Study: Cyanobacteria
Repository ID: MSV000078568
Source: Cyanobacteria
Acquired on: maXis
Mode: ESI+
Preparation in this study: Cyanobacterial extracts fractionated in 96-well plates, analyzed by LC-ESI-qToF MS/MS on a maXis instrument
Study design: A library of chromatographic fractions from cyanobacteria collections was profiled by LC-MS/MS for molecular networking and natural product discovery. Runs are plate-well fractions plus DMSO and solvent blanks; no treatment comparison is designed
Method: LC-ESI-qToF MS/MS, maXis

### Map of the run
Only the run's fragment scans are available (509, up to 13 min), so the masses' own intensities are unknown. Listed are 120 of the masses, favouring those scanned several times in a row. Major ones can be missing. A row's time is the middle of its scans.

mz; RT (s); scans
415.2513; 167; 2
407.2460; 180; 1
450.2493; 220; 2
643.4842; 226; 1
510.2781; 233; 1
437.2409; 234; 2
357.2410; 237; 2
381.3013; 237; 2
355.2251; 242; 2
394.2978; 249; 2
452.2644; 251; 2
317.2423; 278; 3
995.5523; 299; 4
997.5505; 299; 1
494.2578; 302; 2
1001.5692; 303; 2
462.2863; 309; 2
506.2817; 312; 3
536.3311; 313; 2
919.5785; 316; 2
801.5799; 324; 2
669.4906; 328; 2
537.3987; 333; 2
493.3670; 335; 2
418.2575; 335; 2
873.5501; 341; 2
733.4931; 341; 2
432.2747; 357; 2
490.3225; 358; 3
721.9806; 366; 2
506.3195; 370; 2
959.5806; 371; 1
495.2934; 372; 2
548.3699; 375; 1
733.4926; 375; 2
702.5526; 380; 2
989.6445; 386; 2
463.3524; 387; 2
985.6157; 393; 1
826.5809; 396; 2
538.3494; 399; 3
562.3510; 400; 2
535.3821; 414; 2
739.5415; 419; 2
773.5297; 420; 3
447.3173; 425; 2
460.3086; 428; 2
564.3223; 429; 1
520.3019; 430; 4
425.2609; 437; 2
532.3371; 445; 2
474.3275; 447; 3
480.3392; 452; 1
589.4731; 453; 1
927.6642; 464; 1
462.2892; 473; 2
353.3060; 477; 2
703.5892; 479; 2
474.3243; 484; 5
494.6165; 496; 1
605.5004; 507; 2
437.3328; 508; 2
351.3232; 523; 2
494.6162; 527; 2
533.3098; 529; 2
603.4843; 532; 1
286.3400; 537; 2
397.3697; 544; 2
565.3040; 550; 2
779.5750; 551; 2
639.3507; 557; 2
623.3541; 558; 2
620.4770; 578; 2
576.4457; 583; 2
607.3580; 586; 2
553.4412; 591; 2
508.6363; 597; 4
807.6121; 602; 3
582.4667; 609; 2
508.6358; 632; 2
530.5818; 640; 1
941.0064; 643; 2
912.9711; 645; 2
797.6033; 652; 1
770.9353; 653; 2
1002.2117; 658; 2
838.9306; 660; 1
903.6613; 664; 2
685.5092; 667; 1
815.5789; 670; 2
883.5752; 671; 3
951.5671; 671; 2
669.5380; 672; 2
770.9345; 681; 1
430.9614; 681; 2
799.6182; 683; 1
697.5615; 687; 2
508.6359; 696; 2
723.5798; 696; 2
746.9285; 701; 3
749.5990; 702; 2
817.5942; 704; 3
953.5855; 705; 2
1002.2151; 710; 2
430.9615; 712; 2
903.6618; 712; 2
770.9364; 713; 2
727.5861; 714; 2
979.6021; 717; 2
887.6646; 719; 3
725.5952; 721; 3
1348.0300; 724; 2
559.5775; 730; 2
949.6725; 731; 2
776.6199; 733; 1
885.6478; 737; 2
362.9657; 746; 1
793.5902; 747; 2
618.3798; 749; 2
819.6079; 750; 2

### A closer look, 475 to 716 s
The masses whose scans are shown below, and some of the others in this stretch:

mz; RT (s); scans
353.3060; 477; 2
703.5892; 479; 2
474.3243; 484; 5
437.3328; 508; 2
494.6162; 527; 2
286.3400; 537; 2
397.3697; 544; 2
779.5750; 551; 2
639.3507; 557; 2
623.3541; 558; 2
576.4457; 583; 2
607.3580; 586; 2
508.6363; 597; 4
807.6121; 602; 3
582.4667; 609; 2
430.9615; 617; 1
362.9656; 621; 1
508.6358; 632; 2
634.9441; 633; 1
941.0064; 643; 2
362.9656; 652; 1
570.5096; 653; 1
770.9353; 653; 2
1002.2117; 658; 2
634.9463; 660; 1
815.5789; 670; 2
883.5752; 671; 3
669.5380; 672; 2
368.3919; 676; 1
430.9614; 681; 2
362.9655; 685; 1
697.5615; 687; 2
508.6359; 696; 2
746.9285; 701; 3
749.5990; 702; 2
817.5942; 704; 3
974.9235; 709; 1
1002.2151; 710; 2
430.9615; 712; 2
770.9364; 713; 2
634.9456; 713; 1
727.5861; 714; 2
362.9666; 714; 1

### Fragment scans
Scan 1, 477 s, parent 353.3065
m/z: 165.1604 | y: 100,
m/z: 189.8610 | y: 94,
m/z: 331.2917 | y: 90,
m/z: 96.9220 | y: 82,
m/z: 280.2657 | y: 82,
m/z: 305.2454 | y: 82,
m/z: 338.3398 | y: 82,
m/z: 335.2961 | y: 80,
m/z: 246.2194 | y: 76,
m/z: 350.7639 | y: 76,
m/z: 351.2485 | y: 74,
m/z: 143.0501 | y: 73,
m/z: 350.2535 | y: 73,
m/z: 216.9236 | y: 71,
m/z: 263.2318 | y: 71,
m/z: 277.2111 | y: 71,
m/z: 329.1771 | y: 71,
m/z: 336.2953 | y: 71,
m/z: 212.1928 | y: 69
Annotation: Ion formula probably C22H41O3+. Another ion of the same compound would help confirm this.

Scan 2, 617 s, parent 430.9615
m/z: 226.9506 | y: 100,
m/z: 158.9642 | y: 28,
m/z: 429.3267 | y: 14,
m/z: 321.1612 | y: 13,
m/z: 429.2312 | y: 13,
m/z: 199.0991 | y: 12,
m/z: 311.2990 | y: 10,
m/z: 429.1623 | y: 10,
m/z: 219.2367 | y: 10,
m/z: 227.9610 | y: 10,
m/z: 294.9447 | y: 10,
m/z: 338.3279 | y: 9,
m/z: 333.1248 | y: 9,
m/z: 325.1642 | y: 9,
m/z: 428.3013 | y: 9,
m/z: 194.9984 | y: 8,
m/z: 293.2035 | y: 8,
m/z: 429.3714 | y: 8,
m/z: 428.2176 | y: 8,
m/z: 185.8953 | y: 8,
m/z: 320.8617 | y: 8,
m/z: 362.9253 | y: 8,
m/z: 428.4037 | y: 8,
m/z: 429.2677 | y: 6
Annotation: Reads as inorganic or metal-containing ion. This scan alone may not settle the call.

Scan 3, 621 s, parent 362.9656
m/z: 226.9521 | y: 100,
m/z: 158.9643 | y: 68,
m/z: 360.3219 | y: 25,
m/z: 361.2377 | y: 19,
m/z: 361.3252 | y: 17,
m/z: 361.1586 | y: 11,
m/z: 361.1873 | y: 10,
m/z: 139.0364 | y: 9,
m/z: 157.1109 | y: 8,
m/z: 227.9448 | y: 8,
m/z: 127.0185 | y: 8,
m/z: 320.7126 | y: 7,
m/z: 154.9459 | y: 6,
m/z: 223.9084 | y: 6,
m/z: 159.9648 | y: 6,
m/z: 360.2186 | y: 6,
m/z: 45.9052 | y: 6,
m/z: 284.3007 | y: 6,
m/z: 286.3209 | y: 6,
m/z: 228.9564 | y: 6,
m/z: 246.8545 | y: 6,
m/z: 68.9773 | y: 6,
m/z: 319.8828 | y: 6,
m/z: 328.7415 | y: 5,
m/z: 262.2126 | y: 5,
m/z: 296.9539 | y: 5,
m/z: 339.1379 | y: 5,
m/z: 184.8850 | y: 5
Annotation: Reads as inorganic or metal-containing ion. This scan alone may not settle the call.

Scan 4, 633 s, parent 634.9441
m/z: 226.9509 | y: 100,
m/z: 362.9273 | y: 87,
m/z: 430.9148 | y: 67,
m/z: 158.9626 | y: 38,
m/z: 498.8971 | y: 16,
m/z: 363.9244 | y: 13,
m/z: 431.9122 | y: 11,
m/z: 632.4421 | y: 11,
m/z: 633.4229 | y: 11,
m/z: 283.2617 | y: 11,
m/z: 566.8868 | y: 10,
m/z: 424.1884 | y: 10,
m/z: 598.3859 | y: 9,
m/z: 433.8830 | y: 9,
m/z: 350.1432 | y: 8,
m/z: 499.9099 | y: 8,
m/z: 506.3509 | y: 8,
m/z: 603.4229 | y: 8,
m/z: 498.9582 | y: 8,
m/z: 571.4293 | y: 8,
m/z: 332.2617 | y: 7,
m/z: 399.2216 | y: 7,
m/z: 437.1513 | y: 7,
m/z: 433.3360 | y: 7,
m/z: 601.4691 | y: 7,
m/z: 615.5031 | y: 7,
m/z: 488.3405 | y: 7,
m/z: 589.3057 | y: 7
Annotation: Reads as inorganic or metal-containing ion.

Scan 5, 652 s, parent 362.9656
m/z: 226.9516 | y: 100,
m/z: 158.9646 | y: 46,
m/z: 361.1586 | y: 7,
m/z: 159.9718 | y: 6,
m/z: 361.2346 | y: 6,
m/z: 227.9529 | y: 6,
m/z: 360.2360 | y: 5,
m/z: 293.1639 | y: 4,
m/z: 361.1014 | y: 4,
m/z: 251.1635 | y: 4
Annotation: Reads as inorganic or metal-containing ion.

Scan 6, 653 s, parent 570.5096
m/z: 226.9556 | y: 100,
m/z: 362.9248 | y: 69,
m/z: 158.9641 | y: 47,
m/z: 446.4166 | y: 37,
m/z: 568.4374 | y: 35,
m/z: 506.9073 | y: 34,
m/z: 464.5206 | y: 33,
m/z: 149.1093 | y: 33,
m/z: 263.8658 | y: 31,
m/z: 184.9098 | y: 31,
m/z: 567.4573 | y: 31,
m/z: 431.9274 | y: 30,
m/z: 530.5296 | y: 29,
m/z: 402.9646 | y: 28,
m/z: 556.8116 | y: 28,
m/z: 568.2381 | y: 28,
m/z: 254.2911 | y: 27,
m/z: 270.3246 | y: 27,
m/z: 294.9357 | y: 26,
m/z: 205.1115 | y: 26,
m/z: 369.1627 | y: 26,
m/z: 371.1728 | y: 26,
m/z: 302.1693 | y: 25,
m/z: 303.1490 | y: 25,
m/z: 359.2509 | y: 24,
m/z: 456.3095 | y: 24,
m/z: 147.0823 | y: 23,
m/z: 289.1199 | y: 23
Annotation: Ion formula probably C34H68NO5+. This scan alone may not settle the call.

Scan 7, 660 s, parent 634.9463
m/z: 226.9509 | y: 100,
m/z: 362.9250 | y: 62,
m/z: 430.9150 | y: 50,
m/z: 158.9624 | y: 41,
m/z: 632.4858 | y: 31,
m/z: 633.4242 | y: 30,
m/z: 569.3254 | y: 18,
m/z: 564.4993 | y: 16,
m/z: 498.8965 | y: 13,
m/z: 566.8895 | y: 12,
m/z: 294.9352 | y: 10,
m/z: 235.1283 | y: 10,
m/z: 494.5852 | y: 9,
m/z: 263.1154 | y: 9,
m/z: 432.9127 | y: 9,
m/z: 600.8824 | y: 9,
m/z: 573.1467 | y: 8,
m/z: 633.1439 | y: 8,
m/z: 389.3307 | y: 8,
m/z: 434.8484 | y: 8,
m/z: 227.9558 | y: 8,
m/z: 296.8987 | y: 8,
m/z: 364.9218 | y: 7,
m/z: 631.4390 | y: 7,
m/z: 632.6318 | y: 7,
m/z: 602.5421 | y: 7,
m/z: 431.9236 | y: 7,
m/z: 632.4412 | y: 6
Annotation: Reads as inorganic or metal-containing ion.

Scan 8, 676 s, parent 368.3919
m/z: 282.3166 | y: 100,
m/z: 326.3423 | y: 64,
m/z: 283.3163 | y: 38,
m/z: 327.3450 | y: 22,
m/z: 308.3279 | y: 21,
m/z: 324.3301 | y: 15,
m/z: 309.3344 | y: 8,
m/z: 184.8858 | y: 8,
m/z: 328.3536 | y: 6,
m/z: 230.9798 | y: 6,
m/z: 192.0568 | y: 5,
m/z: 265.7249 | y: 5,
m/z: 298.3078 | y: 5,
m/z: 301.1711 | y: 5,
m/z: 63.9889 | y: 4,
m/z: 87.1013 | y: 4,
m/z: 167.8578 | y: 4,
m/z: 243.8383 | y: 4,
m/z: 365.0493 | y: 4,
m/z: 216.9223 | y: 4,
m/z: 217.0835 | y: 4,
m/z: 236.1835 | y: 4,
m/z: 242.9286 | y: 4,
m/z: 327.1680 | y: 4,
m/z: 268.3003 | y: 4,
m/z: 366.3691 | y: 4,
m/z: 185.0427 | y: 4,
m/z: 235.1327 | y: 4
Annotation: Ion formula probably C24H50NO+. This scan alone may not settle the call.
Annotated peaks: m/z 328.3536 C21H46NO+; m/z 326.3423 C21H44NO+; m/z 308.3279 C21H42N+; m/z 298.3078 C19H40NO+; m/z 282.3166 C19H40N+; m/z 268.3003 C18H38N+

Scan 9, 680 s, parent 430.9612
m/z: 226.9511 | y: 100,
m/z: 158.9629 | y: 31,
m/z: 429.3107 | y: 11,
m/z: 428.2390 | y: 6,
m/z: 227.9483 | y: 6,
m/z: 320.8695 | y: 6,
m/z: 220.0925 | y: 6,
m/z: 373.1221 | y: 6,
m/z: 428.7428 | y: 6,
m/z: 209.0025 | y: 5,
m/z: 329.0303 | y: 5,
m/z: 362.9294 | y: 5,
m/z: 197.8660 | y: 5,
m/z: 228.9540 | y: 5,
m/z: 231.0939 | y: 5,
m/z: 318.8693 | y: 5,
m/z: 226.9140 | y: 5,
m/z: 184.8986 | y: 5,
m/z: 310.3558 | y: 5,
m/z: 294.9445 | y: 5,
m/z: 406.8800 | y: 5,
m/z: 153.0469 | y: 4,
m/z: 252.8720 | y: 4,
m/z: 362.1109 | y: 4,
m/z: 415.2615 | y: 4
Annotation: Reads as inorganic or metal-containing ion.

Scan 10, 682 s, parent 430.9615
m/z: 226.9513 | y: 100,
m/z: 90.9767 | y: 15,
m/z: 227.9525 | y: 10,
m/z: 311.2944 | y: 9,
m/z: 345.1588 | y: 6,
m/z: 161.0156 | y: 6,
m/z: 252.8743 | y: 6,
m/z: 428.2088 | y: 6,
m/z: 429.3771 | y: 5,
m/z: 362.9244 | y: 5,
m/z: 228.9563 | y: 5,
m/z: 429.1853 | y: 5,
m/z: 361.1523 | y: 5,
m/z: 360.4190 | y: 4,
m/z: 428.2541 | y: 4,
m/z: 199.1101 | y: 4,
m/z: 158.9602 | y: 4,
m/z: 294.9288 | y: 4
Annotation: Reads as inorganic or metal-containing ion.

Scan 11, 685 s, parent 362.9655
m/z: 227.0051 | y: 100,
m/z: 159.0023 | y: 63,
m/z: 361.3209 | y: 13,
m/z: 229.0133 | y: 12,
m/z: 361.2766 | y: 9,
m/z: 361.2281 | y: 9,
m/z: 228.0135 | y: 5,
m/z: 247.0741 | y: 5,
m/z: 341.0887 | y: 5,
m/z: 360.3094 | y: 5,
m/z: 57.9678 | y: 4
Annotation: Reads as inorganic or metal-containing ion. This scan alone may not settle the call.

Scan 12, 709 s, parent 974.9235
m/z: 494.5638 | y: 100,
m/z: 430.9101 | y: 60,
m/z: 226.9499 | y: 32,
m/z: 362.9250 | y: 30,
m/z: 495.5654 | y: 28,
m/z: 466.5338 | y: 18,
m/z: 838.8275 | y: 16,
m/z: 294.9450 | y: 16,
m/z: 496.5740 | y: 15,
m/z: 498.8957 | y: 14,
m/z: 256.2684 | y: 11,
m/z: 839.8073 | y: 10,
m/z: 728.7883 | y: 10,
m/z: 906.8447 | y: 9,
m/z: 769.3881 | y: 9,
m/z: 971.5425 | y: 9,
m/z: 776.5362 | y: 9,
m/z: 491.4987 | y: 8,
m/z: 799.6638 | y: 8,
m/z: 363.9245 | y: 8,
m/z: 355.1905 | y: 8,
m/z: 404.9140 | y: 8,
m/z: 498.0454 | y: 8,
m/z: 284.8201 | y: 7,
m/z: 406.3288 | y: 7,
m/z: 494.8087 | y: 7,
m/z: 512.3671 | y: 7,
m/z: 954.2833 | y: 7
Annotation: Ion formula probably C62H120NO6+. This scan alone may not settle the call. Some main peaks are unassigned, so the spectrum may be mixed.

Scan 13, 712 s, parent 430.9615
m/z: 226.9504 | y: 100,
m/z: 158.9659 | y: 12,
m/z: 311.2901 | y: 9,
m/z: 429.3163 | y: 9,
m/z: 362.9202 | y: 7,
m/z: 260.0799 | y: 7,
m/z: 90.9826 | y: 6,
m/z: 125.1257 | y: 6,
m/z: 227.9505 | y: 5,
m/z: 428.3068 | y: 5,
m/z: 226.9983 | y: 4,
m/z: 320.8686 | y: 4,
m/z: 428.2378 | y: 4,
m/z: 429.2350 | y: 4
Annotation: Reads as inorganic or metal-containing ion.

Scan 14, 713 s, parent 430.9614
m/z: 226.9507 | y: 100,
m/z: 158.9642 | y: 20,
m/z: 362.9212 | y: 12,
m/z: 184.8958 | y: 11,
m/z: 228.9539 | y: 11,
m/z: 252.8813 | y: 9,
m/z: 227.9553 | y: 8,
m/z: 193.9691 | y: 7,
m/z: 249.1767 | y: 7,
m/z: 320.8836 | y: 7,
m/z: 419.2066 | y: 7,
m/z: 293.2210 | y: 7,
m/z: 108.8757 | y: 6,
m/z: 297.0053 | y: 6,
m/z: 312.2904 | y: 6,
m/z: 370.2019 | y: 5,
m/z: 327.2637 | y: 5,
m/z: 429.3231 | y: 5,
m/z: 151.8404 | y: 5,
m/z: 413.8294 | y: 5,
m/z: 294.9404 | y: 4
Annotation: Reads as inorganic or metal-containing ion.

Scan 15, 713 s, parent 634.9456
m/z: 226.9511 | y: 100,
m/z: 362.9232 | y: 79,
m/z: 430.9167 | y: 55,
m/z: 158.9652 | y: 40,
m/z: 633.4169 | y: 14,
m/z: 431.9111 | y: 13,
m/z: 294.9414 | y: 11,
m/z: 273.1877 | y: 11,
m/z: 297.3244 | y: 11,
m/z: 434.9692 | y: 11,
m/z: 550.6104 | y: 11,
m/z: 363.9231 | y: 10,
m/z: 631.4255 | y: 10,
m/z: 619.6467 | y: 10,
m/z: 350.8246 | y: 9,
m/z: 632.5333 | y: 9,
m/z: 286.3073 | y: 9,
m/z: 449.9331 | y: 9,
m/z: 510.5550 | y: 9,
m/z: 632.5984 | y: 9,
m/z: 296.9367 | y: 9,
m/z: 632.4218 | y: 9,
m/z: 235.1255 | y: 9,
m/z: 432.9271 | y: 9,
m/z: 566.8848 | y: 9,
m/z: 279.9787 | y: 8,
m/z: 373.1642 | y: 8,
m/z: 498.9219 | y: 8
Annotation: Reads as inorganic or metal-containing ion. This scan alone may not settle the call.

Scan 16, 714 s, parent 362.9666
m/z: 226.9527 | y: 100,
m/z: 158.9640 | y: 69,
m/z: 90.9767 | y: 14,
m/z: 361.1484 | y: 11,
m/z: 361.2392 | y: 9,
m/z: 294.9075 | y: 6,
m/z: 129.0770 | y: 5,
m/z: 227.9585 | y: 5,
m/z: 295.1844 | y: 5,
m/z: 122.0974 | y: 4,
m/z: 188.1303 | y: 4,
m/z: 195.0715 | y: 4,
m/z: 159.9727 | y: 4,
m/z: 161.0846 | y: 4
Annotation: Reads as inorganic or metal-containing ion.

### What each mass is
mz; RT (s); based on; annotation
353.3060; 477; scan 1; tentatively C22H41O3+
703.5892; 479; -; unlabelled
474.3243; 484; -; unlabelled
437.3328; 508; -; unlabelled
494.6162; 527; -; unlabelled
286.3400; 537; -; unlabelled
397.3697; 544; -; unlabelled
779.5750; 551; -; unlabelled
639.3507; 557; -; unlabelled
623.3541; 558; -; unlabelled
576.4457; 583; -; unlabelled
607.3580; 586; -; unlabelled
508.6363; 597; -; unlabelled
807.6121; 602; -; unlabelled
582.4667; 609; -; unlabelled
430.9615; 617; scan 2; probably an inorganic or metal-containing ion
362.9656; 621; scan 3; probably an inorganic or metal-containing ion
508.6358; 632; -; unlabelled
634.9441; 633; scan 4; probably an inorganic or metal-containing ion
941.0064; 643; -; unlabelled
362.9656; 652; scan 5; probably an inorganic or metal-containing ion
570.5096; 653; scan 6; tentatively C34H68NO5+
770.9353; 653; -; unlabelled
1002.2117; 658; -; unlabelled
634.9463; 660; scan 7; probably an inorganic or metal-containing ion
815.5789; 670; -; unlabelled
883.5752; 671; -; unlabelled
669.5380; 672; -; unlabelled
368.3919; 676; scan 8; tentatively C24H50NO+
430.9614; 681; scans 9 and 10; probably an inorganic or metal-containing ion
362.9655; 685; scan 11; probably an inorganic or metal-containing ion
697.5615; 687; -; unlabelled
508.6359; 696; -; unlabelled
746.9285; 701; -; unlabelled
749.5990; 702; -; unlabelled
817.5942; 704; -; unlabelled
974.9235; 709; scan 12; tentatively C62H120NO6+ (the spectrum may be mixed)
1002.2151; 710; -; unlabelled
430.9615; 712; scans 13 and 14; probably an inorganic or metal-containing ion
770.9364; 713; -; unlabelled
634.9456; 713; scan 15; probably an inorganic or metal-containing ion
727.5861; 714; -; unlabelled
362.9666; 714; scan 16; probably an inorganic or metal-containing ion